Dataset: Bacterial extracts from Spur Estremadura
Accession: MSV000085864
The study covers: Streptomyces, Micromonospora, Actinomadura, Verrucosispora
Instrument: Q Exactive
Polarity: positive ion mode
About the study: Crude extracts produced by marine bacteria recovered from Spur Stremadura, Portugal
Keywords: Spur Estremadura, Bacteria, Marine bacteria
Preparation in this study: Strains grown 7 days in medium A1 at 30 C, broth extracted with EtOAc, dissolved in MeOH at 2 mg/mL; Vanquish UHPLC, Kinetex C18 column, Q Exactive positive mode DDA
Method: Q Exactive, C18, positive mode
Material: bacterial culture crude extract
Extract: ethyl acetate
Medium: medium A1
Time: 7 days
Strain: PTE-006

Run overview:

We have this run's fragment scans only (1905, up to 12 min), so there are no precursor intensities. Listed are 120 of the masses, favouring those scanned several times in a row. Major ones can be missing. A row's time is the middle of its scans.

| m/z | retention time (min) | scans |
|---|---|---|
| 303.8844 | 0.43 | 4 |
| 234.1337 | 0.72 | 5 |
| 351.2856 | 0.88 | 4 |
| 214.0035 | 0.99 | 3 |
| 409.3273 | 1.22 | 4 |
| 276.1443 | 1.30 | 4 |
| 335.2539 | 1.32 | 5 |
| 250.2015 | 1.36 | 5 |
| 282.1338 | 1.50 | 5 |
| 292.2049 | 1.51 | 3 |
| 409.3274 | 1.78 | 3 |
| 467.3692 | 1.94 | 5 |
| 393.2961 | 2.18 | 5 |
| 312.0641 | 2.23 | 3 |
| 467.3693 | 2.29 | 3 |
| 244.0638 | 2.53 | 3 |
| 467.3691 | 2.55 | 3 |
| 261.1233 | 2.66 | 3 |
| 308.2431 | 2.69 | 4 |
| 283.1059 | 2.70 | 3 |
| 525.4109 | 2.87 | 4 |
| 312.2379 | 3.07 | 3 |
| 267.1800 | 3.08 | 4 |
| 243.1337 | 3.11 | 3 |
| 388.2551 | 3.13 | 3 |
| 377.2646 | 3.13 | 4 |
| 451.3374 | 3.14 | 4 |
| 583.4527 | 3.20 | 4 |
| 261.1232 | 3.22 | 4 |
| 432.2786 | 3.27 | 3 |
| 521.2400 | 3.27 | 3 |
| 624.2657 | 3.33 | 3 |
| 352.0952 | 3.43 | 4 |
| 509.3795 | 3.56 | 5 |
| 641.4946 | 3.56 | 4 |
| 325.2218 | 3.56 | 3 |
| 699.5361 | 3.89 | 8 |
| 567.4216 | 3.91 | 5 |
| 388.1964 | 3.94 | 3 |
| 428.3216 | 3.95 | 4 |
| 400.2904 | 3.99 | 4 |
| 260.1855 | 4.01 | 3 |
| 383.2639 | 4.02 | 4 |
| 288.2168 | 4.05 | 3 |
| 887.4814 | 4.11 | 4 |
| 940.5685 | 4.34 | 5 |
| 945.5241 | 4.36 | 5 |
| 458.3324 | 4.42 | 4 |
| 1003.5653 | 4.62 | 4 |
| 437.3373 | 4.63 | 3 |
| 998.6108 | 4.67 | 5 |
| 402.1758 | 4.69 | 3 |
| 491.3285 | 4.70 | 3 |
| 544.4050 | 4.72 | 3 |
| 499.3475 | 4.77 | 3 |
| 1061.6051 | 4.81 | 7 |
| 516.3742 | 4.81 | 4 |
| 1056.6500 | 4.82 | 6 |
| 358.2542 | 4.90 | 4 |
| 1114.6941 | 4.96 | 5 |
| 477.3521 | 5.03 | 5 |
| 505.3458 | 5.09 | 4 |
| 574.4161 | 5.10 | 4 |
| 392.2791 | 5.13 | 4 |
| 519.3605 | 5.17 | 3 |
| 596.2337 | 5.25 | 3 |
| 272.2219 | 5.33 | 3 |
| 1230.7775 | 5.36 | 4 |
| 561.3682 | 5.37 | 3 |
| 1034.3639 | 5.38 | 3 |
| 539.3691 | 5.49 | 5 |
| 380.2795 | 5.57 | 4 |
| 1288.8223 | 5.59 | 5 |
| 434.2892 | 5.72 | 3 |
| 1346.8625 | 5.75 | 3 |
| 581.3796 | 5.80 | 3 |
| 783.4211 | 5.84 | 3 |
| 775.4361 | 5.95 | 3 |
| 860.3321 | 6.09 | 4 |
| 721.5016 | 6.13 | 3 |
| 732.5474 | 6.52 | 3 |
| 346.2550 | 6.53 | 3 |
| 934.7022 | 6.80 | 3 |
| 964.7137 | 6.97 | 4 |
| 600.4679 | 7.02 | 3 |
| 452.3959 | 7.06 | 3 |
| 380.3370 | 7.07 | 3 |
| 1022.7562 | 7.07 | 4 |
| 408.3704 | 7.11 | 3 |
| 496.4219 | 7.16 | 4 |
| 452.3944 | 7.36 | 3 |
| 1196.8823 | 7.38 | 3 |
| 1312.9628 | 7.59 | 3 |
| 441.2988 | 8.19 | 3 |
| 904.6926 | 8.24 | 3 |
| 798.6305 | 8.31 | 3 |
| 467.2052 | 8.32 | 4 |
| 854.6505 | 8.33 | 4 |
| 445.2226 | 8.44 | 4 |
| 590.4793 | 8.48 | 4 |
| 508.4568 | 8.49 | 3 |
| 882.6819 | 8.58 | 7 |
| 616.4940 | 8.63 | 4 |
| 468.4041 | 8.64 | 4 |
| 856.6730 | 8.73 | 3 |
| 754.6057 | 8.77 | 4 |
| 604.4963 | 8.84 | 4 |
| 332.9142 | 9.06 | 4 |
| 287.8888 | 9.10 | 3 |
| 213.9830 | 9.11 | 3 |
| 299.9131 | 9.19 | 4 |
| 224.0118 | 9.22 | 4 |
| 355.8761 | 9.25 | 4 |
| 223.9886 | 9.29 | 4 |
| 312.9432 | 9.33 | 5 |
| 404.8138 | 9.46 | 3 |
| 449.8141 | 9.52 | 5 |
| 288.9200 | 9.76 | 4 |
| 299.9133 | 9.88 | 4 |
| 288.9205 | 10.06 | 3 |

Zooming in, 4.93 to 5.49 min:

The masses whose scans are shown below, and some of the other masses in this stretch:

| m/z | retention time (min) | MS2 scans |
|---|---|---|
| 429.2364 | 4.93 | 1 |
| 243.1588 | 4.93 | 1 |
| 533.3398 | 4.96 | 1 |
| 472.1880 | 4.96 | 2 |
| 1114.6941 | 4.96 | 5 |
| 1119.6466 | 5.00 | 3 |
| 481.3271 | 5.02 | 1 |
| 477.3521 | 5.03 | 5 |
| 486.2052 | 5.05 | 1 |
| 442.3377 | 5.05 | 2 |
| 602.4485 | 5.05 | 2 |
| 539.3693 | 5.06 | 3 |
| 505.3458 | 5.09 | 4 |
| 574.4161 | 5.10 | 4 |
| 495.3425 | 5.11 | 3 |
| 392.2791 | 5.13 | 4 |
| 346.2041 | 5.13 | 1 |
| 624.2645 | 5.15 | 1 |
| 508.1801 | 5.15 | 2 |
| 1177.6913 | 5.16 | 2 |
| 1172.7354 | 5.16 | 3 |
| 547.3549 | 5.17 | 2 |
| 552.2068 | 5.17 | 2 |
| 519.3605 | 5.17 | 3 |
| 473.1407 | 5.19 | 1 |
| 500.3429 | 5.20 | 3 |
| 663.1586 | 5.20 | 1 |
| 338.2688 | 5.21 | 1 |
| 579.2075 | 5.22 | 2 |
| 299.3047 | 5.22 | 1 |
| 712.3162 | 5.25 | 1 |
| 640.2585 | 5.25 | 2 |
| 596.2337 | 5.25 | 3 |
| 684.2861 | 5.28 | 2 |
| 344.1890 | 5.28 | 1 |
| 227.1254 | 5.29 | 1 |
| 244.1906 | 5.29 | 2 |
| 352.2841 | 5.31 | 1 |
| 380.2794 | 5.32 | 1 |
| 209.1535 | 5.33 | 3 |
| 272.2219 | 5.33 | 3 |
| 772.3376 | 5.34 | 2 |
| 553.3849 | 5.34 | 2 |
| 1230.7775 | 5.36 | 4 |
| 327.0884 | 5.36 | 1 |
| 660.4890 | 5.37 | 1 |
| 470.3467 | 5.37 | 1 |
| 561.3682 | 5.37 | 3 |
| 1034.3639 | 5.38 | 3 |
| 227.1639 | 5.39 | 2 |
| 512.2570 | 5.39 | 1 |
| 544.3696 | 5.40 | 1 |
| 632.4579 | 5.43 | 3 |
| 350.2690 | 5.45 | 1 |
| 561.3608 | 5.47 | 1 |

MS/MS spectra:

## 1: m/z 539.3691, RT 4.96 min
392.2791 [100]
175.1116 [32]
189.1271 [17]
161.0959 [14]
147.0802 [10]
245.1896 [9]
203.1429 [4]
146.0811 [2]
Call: Candidate ion formulas, none certain: C29H51N2O7+ 0.66. Under C29H51N2O7+: peaks explained: 392.2791 C23H38NO4+, 245.1896 C17H25O+, 203.1429 C14H19O+, 189.1271 C13H17O+, 175.1116 C12H15O+, 161.0959 C11H13O+, 147.0802 C10H11O+.

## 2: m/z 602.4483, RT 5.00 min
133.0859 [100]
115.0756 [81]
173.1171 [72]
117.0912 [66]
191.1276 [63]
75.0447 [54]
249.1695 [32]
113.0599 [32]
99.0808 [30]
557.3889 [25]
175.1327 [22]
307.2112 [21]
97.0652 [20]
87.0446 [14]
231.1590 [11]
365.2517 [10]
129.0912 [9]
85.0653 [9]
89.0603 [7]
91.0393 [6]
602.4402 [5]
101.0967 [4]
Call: Ion formula probably C29H64NO11+. (p = 0.53).
Assigned peaks: 557.3889 = C27H57O11+ loss of C2H7N | 307.2112 = C15H31O6+ | 249.1695 = C12H25O5+ | 231.1590 = C12H23O4+ | 191.1276 = C9H19O4+ | 175.1327 = C9H19O3+ | 173.1171 = C9H17O3+ | 133.0859 = C6H13O3+ | 129.0912 = C7H13O2+ | 117.0912 = C6H13O2+ | 115.0756 = C6H11O2+ | 113.0599 = C6H9O2+ | 101.0967 = C6H13O+ | 99.0808 = C6H11O+ | 97.0652 = C6H9O+ | 91.0393 = C3H7O3+ | 89.0603 = C4H9O2+ | 87.0446 = C4H7O2+ | 85.0653 = C5H9O+ | 75.0447 = C3H7O2+

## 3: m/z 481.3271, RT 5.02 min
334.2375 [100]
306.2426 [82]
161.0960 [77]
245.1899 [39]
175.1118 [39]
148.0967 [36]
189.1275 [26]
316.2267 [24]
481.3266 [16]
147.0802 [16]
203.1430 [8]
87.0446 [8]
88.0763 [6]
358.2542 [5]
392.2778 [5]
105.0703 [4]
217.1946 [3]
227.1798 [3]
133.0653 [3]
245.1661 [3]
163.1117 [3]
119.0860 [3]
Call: Tentatively 7-oxo-glycodeoxycholate, CC(CCC(=O)NCC(=O)O)C1CCC2C3C(=O)CC4CC(O)CCC4(C)C3CC(O)C12C (C26H41NO6, [M+NH4]+). (p = 0.50). Class: Steroids and steroid derivatives. A better scan would help confirm this.
Assigned peaks: 481.3266 = precursor | 334.2375 = C20H32NO3+ | 316.2267 = C20H30NO2+ | 306.2426 = C19H32NO2+ | 245.1899 = C17H25O+ | 203.1430 = C14H19O+ | 189.1275 = C13H17O+ | 175.1118 = C12H15O+ | 161.0960 = C11H13O+ | 148.0967 = C6H14NO3+ | 147.0802 = C10H11O+ | 105.0703 = C8H9+ | 88.0763 = C4H10NO+ | 87.0446 = C4H7O2+
Ranked candidates for C26H41NO6 [M+NH4]+: 7-oxo-glycodeoxycholate, CC(CCC(=O)NCC(=O)O)C1CCC2C3C(=O)CC4CC(O)CCC4(C)C3CC(O)C12C 50% | other 50%

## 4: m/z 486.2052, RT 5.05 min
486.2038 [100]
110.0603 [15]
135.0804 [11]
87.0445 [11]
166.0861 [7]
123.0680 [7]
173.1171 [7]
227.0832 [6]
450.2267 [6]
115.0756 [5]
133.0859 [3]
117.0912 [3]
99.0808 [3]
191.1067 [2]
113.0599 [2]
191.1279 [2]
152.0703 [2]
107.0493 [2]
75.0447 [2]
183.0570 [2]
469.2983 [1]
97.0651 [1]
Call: Low-mass fragments fit 135.0804 C9H11O+, 133.0859 C6H13O3+, 117.0912 C6H13O2+, 115.0756 C6H11O2+, 113.0599 C6H9O2+, 110.0603 C6H8NO+, 107.0493 C7H7O+, 99.0808 C6H11O+, 97.0651 C6H9O+, 87.0445 C4H7O2+, 75.0447 C3H7O2+. Possible markers: 133.0859 (polyethylene glycol unit). Candidate ion formulas, none certain: C25H32N3O5S+ 0.34.

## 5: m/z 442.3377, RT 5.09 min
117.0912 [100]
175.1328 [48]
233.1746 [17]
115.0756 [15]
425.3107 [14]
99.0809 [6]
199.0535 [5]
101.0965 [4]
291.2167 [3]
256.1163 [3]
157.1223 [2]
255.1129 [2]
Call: Likely PPG (7), CC(O)COC(C)COC(C)COC(C)COC(C)COC(C)COC(C)CO (C21H44O8, [M+NH4]+). (p = 0.76). Class: Organooxygen compounds.
Assigned peaks: 425.3107 = C21H45O8+ loss of NH3 | 233.1746 = C12H25O4+ | 175.1328 = C9H19O3+ | 117.0912 = C6H13O2+ | 115.0756 = C6H11O2+ | 101.0965 = C6H13O+ | 99.0809 = C6H11O+
Ranked candidates for C21H44O8 [M+NH4]+: PPG (7), CC(O)COC(C)COC(C)COC(C)COC(C)COC(C)COC(C)CO 76% | CC(O)COCC(C)OCC(C)OCC(C)OCC(C)OCC(C)OCC(C)O 4% | other 20%

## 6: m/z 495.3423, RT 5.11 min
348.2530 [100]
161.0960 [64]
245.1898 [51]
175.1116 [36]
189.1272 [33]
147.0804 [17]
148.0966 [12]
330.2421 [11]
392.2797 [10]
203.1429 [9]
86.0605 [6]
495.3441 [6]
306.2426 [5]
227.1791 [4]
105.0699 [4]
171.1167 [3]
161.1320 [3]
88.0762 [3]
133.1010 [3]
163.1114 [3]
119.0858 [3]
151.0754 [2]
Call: Candidate ion formulas, none certain: C27H47N2O6+ 0.74. Under C27H47N2O6+: peaks explained: 392.2797 C23H38NO4+, 348.2530 C21H34NO3+, 330.2421 C21H32NO2+, 306.2426 C19H32NO2+, 245.1898 C17H25O+, 227.1791 C17H23+, 203.1429 C14H19O+, 189.1272 C13H17O+, 175.1116 C12H15O+, 161.0960 C11H13O+, 148.0966 C6H14NO3+, 147.0804 C10H11O+, 86.0605 C4H8NO+.

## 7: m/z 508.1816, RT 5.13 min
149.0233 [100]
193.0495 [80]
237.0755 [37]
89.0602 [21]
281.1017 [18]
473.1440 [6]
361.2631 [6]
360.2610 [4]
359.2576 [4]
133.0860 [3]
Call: Ion C24H30NO11+, likely [M+NH4]+ of C24H26O11; structure open. (p = 1.00). Class: Carboxylic acids and derivatives.
Assigned peaks: 473.1440 = C24H25O10+ loss of H2O + NH3 | 281.1017 = C14H17O6+ | 237.0755 = C12H13O5+ | 193.0495 = C10H9O4+ | 149.0233 = C8H5O3+ | 89.0602 = C4H9O2+

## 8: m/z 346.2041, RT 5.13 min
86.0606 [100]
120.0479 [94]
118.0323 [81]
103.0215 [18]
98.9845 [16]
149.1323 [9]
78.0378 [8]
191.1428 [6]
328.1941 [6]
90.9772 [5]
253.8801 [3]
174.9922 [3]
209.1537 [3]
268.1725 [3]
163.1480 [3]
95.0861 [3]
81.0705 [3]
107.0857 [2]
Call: Best formula C17H31NO4S as [M+H]+; not identified further.
Assigned peaks: 328.1941 = C17H30NO3S+ loss of H2O | 191.1428 = C13H19O+ | 149.1323 = C11H17+ | 120.0479 = C4H10NOS+ | 118.0323 = C4H8NOS+ | 103.0215 = C4H7OS+ | 86.0606 = C4H8NO+ | 78.0378 = C2H8NS+

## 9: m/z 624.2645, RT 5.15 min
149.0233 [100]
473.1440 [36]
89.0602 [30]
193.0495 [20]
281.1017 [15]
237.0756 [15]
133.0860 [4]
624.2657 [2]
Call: Ion C30H42NO13+, likely [M+NH4]+ of C30H38O13; structure open. (p = 0.85).
Assigned peaks: 624.2657 = precursor | 281.1017 = C14H17O6+ | 237.0756 = C12H13O5+ | 193.0495 = C10H9O4+ | 149.0233 = C8H5O3+ | 89.0602 = C4H9O2+

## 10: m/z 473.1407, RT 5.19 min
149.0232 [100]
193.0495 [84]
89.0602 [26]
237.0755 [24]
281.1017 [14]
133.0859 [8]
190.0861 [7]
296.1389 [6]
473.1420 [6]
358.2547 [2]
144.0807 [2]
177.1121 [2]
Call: Candidate ion formulas, none certain: C19H25N2O12+ 0.53; C20H29N2O7S2+ 0.08. If right, neutral C19H24N2O12, [M+H]+. Under C19H25N2O12+: fragment formulas: 281.1017 C14H17O6+, 237.0755 C12H13O5+, 193.0495 C10H9O4+, 190.0861 C11H12NO2+, 149.0232 C8H5O3+, 133.0859 C6H13O3+, 89.0602 C4H9O2+.

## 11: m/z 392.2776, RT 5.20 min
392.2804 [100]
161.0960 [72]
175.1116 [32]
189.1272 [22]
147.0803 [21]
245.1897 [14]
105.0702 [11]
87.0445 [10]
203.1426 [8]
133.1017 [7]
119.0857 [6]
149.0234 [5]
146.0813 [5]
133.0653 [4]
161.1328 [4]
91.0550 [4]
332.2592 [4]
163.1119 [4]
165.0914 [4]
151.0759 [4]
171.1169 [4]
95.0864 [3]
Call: Low-mass fragments fit 163.1119 C11H15O+, 161.1328 C12H17+, 151.0759 C9H11O2+, 146.0813 C6H12NO3+, 133.1017 C10H13+, 119.0857 C9H11+, 105.0702 C8H9+, 91.0550 C7H7+, 87.0445 C4H7O2+. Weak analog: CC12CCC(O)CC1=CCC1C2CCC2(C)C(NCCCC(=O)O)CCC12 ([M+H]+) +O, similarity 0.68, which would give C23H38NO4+.

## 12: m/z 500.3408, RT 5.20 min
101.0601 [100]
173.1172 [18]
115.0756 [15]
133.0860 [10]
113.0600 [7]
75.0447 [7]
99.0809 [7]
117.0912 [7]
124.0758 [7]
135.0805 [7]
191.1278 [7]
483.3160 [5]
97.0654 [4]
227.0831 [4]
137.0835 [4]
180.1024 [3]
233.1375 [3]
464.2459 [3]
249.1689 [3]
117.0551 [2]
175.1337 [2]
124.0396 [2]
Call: Ion C23H50NO10+, likely [M+NH4]+ of C23H46O10; structure open. (p = 0.97).
Assigned peaks: 483.3160 = C23H47O10+ loss of NH3 | 191.1278 = C9H19O4+ | 173.1172 = C9H17O3+ | 135.0805 = C9H11O+ | 133.0860 = C6H13O3+ | 117.0912 = C6H13O2+ | 115.0756 = C6H11O2+ | 113.0600 = C6H9O2+ | 101.0601 = C5H9O2+ | 99.0809 = C6H11O+ | 97.0654 = C6H9O+ | 75.0447 = C3H7O2+

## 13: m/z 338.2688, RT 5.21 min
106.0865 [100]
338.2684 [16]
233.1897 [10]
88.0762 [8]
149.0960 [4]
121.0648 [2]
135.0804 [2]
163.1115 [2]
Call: Ion C20H36NO3+, likely [M+H]+ of C20H35NO3; structure open. (p = 0.99).
Assigned peaks: 338.2684 = precursor | 233.1897 = C16H25O+ | 149.0960 = C10H13O+ | 106.0865 = C4H12NO2+ | 88.0762 = C4H10NO+
Ranked candidates for C20H35NO3 [M+H]+: 2-[[bis(2-hydroxyethyl)amino]methyl]-4-nonylphenol, CCCCCCCCCc1ccc(O)c(CN(CCO)CCO)c1 21% | other 79%

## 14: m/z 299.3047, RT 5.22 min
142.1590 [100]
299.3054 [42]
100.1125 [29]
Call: Tentatively N,N-dibutyl-2-(dibutylamino)acetamide, CCCCN(CCCC)CC(=O)N(CCCC)CCCC (C18H38N2O, [M+H]+). (p = 0.54). Class: Carboxylic acids and derivatives.
Assigned peaks: 299.3054 = precursor | 142.1590 = C9H20N+ | 100.1125 = C6H14N+
Ranked candidates for C18H38N2O [M+H]+: N,N-dibutyl-2-(dibutylamino)acetamide, CCCCN(CCCC)CC(=O)N(CCCC)CCCC 54% | other 46%

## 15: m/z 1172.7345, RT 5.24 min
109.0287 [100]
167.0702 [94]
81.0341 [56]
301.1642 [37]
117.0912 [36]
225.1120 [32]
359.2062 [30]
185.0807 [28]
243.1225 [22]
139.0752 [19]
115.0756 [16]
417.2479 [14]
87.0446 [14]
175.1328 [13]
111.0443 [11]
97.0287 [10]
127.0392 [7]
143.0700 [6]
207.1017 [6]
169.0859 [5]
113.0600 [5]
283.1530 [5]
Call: Low-mass fragments fit 127.0392 C6H7O3+, 117.0912 C6H13O2+, 115.0756 C6H11O2+, 113.0600 C6H9O2+, 111.0443 C6H7O2+, 109.0287 C6H5O2+, 97.0287 C5H5O2+, 87.0446 C4H7O2+, 81.0341 C5H5O+.

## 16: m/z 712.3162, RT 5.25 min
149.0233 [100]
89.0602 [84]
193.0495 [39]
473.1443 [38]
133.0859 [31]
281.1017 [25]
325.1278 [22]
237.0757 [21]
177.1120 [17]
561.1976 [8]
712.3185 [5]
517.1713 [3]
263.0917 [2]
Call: Ion C34H50NO15+, likely [M+NH4]+ of C34H46O15; structure open. (p = 0.70).
Assigned peaks: 712.3185 = precursor | 325.1278 = C16H21O7+ | 281.1017 = C14H17O6+ | 237.0757 = C12H13O5+ | 193.0495 = C10H9O4+ | 177.1120 = C8H17O4+ | 149.0233 = C8H5O3+ | 133.0859 = C6H13O3+ | 89.0602 = C4H9O2+

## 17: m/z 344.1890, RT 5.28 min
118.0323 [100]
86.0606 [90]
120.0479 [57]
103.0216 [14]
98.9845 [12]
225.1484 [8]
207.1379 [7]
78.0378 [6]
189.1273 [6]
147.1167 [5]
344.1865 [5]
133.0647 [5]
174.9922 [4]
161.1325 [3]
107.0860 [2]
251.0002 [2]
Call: Ion C17H30NO4S+, likely [M+H]+ of C17H29NO4S; structure open. (p = 0.74).
Assigned peaks: 344.1865 = precursor | 225.1484 = C13H21O3+ | 207.1379 = C13H19O2+ | 189.1273 = C13H17O+ | 147.1167 = C11H15+ | 133.0647 = C9H9O+ | 120.0479 = C4H10NOS+ | 118.0323 = C4H8NOS+ | 103.0216 = C4H7OS+ | 86.0606 = C4H8NO+ | 78.0378 = C2H8NS+

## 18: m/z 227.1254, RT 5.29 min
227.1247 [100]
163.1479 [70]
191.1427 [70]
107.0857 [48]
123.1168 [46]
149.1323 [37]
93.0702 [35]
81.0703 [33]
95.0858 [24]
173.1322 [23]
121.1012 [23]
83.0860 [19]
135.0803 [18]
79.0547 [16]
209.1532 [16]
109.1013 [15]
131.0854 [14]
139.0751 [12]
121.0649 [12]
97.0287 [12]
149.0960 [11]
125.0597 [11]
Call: Ion formula probably C10H20NaO4+. The call may need more than this one scan. (p = 0.68).
Assigned peaks: 227.1247 = precursor | 149.0960 = C10H13O+ | 139.0751 = C8H11O2+ | 135.0803 = C9H11O+ | 131.0854 = C10H11+ | 125.0597 = C7H9O2+ | 123.1168 = C9H15+ | 121.1012 = C9H13+ | 121.0649 = C8H9O+ | 109.1013 = C8H13+ | 107.0857 = C8H11+ | 97.0287 = C5H5O2+ | 95.0858 = C7H11+ | 93.0702 = C7H9+ | 83.0860 = C6H11+ | 81.0703 = C6H9+ | 79.0547 = C6H7+

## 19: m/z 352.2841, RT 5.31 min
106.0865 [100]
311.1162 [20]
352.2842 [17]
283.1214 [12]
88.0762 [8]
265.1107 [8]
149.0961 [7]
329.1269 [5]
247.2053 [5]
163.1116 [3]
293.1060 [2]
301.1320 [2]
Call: Ion formula probably C21H38NO3+. (p = 0.81).
Assigned peaks: 352.2842 = precursor | 247.2053 = C17H27O+ | 149.0961 = C10H13O+ | 106.0865 = C4H12NO2+ | 88.0762 = C4H10NO+
Ranked candidates for C21H37NO3 [M+H]+: CCC(C)(C)c1cc(CN(CCO)CCO)c(O)c(C(C)(C)CC)c1 26% | CCC(C)(C)c1cc(CN(CCO)CCO)cc(C(C)(C)CC)c1O 16% | other 58%

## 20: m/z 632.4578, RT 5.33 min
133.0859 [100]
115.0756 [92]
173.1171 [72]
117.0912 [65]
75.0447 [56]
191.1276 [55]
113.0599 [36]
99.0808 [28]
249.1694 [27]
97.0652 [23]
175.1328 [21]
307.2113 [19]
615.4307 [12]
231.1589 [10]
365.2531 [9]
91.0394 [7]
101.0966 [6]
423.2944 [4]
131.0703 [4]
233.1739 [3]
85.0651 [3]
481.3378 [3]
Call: Tentatively CC(O)COC(C)COC(C)COC(COCC(C)OCC(C)OC(C)CO)COCC(C)OCC(C)OC(C)CO or a related isomer (C30H62O12, [M+NH4]+). (p = 0.51).
Assigned peaks: 615.4307 = C30H63O12+ loss of NH3 | 307.2113 = C15H31O6+ | 249.1694 = C12H25O5+ | 231.1589 = C12H23O4+ | 191.1276 = C9H19O4+ | 175.1328 = C9H19O3+ | 173.1171 = C9H17O3+ | 133.0859 = C6H13O3+ | 117.0912 = C6H13O2+ | 115.0756 = C6H11O2+ | 113.0599 = C6H9O2+ | 101.0966 = C6H13O+ | 99.0808 = C6H11O+ | 97.0652 = C6H9O+ | 91.0394 = C3H7O3+ | 75.0447 = C3H7O2+

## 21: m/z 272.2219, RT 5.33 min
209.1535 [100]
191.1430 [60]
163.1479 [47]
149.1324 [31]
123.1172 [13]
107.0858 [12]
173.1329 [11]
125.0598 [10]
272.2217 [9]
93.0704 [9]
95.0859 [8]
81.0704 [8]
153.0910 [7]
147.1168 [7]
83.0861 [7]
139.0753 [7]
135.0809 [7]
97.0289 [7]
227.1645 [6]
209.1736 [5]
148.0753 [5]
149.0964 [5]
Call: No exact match. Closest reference: 2-(6-hydroxy-6-methyloctyl)-2H-furan-5-one, CCC(C)(O)CCCCCC1C=CC(=O)O1 ([M+NH4]+ 244.1907), shifted by +28.0313 (+C2H4). Formula C15H26O3, [M+NH4]+. Treat the relationship as a lead only.
Assigned peaks: 272.2217 = precursor | 209.1535 = C13H21O2+ | 191.1430 = C13H19O+ | 173.1329 = C13H17+ | 163.1479 = C12H19+ | 149.1324 = C11H17+ | 149.0964 = C10H13O+ | 147.1168 = C11H15+ | 139.0753 = C8H11O2+ | 135.0809 = C9H11O+ | 125.0598 = C7H9O2+ | 123.1172 = C9H15+ | 107.0858 = C8H11+ | 97.0289 = C5H5O2+ | 95.0859 = C7H11+ | 93.0704 = C7H9+ | 83.0861 = C6H11+ | 81.0704 = C6H9+

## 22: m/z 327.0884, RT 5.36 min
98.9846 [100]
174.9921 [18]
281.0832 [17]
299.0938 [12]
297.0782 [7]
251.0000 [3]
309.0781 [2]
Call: Mass differences fit CO to 299.0938, CH2O2 to 281.0832.

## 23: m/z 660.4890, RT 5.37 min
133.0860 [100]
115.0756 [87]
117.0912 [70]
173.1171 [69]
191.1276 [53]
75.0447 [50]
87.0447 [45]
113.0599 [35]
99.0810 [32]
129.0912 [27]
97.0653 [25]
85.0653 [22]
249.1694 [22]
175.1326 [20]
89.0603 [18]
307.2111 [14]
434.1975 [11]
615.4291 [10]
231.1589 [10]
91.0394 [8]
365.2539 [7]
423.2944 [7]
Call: Ion C32H70NO12+, likely [M+NH4]+ of C32H66O12; structure open. (p = 0.91).
Assigned peaks: 307.2111 = C15H31O6+ | 249.1694 = C12H25O5+ | 231.1589 = C12H23O4+ | 191.1276 = C9H19O4+ | 175.1326 = C9H19O3+ | 173.1171 = C9H17O3+ | 133.0860 = C6H13O3+ | 129.0912 = C7H13O2+ | 117.0912 = C6H13O2+ | 115.0756 = C6H11O2+ | 113.0599 = C6H9O2+ | 99.0810 = C6H11O+ | 97.0653 = C6H9O+ | 91.0394 = C3H7O3+ | 89.0603 = C4H9O2+ | 87.0447 = C4H7O2+ | 85.0653 = C5H9O+ | 75.0447 = C3H7O2+

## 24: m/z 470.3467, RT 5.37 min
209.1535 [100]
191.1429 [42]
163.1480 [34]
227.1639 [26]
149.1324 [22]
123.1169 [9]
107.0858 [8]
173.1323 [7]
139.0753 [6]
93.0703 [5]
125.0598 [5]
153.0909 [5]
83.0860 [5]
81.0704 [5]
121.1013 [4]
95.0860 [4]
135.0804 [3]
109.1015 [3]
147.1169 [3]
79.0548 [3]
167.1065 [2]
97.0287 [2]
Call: Ion C26H48NO6+, likely [M+NH4]+ of C26H44O6; structure open. (p = 0.95).
Assigned peaks: 227.1639 = C13H23O3+ | 209.1535 = C13H21O2+ | 191.1429 = C13H19O+ | 173.1323 = C13H17+ | 163.1480 = C12H19+ | 153.0909 = C9H13O2+ | 149.1324 = C11H17+ | 139.0753 = C8H11O2+ | 125.0598 = C7H9O2+ | 123.1169 = C9H15+ | 121.1013 = C9H13+ | 107.0858 = C8H11+ | 95.0860 = C7H11+ | 93.0703 = C7H9+ | 83.0860 = C6H11+ | 81.0704 = C6H9+

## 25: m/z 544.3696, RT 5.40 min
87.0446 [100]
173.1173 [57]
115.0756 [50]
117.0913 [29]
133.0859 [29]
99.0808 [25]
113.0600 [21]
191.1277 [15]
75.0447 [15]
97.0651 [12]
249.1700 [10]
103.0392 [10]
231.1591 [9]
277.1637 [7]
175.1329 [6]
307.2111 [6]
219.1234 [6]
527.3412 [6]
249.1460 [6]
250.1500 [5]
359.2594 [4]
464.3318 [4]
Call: Candidate ion formulas, none certain: C25H54NO11+ 0.72. If right, neutral C25H50O11, [M+NH4]+. Under C25H54NO11+: peaks explained: 527.3412 C25H51O11+, 307.2111 C15H31O6+, 249.1700 C12H25O5+, 231.1591 C12H23O4+, 219.1234 C10H19O5+, 191.1277 C9H19O4+, 175.1329 C9H19O3+, 173.1173 C9H17O3+, 133.0859 C6H13O3+, 117.0913 C6H13O2+, 115.0756 C6H11O2+, 113.0600 C6H9O2+, 103.0392 C4H7O3+, 99.0808 C6H11O+, 97.0651 C6H9O+, 87.0446 C4H7O2+, 75.0447 C3H7O2+.

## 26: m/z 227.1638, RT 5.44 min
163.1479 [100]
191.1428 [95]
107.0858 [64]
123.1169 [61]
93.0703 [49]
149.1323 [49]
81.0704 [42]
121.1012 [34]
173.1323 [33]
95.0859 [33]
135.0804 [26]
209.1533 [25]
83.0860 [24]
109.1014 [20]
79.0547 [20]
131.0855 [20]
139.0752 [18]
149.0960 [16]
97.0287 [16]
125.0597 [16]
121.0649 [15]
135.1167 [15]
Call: Ion C13H23O3+, likely [M+H]+ of C13H22O3; structure open. (p = 0.85).
Assigned peaks: 209.1533 = C13H21O2+ loss of H2O | 191.1428 = C13H19O+ loss of 2 H2O | 173.1323 = C13H17+ loss of 3 H2O | 163.1479 = C12H19+ loss of CH2O2 + H2O | 149.1323 = C11H17+ loss of C2H6O3 | 149.0960 = C10H13O+ | 139.0752 = C8H11O2+ loss of C5H12O | 135.1167 = C10H15+ loss of C3H8O3 | 131.0855 = C10H11+ | 125.0597 = C7H9O2+ | 123.1169 = C9H15+ | 121.1012 = C9H13+ | 121.0649 = C8H9O+ | 109.1014 = C8H13+ | 107.0858 = C8H11+ | 97.0287 = C5H5O2+ | 95.0859 = C7H11+ | 93.0703 = C7H9+ | 83.0860 = C6H11+ | 81.0704 = C6H9+ | 79.0547 = C6H7+

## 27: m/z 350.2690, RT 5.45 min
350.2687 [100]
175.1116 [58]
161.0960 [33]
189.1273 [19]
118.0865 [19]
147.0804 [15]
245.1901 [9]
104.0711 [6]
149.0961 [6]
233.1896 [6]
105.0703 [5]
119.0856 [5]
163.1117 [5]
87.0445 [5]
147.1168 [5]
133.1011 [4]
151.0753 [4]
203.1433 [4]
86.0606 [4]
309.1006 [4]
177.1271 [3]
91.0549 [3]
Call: Ion formula probably C21H36NO3+. (p = 0.88).
Assigned peaks: 350.2687 = precursor | 245.1901 = C17H25O+ | 233.1896 = C16H25O+ | 203.1433 = C14H19O+ | 189.1273 = C13H17O+ | 177.1271 = C12H17O+ | 175.1116 = C12H15O+ | 163.1117 = C11H15O+ | 161.0960 = C11H13O+ | 151.0753 = C9H11O2+ | 149.0961 = C10H13O+ | 147.1168 = C11H15+ | 147.0804 = C10H11O+ | 133.1011 = C10H13+ | 119.0856 = C9H11+ | 118.0865 = C5H12NO2+ | 105.0703 = C8H9+ | 104.0711 = C4H10NO2+ | 91.0549 = C7H7+ | 87.0445 = C4H7O2+ | 86.0606 = C4H8NO+

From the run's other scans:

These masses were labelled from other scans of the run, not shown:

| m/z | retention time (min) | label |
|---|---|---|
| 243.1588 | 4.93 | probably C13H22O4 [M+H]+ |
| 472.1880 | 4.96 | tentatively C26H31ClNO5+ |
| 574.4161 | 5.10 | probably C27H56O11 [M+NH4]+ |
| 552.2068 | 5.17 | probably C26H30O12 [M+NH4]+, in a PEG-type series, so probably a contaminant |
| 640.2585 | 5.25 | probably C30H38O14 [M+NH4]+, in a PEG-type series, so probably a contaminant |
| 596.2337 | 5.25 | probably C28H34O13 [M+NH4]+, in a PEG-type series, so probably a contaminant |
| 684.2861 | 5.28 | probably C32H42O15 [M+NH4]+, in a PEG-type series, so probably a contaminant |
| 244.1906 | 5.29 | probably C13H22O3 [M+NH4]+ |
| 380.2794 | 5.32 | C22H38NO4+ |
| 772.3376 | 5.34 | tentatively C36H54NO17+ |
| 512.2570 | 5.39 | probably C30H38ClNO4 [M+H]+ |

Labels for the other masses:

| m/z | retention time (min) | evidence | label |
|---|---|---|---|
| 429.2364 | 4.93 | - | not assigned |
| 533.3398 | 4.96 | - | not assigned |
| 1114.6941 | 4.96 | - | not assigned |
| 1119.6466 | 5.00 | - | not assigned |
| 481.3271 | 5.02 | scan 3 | tentatively 7-oxo-glycodeoxycholate, C26H41NO6 [M+NH4]+ |
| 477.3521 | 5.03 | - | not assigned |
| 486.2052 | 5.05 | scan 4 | not assigned |
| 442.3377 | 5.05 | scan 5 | likely PPG (7), C21H44O8 [M+NH4]+, usually a lab contaminant |
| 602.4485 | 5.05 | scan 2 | tentatively C29H64NO11+ |
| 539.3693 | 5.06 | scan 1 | not assigned |
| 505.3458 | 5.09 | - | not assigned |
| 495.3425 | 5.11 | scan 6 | not assigned |
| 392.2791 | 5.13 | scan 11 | not assigned |
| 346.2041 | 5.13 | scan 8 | probably C17H31NO4S [M+H]+ |
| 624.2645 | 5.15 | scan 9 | probably C30H38O13 [M+NH4]+ |
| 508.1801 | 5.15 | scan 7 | probably C24H26O11 [M+NH4]+, in a PEG-type series, so probably a contaminant |
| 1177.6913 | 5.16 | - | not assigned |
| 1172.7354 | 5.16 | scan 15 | not assigned |
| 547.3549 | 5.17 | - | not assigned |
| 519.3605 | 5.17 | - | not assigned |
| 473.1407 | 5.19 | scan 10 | not assigned |
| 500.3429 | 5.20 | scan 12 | probably C23H46O10 [M+NH4]+ |
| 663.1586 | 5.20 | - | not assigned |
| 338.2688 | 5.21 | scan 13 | probably C20H35NO3 [M+H]+ |
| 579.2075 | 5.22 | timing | probably [M+H]+ of the molecule that gives 596.2337 (C28H34O13), in a PEG-type series, so probably a contaminant |
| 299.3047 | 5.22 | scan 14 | tentatively N,N-dibutyl-2-(dibutylamino)acetamide, C18H38N2O [M+H]+ |
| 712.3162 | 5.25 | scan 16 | probably C34H46O15 [M+NH4]+ |
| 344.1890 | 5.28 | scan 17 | probably C17H29NO4S [M+H]+ |
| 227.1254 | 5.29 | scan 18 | tentatively C10H20NaO4+ |
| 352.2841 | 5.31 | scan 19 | tentatively C21H38NO3+ |
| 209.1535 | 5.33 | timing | probably [M+H-H2O]+ of the molecule that gives 227.1639 (C13H22O3) |
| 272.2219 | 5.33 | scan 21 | probably C15H26O3 [M+NH4]+ |
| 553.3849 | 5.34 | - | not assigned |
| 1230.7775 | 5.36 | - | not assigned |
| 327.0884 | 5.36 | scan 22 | not assigned |
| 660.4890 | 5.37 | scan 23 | probably C32H66O12 [M+NH4]+ |
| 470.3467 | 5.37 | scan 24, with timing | probably [2M+NH4]+ of the molecule that gives 227.1639 (C13H22O3) |
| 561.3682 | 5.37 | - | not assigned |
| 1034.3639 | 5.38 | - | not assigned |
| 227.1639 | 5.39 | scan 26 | probably C13H22O3 [M+H]+ |
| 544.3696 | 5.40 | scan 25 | not assigned |
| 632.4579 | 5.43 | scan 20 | tentatively CC(O)COC(C)COC(C)COC(COCC(C)OCC(C)OC(C)CO)COCC(C)OCC(C)OC(C)CO or an isomer, C30H62O12 [M+NH4]+, usually a lab contaminant |
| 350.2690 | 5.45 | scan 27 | tentatively C21H36NO3+ |
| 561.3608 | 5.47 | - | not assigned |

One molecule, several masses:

- At 5.25 min, 2 masses probably come from one molecule, C28H34O13, in a PEG-type series, so probably a contaminant: 596.2337 [M+NH4]+ and 579.2075 [M+H]+.
- At 5.39 min, 3 masses probably come from one molecule, C13H22O3: 227.1639 [M+H]+, 209.1535 [M+H-H2O]+ and 470.3467 [2M+NH4]+.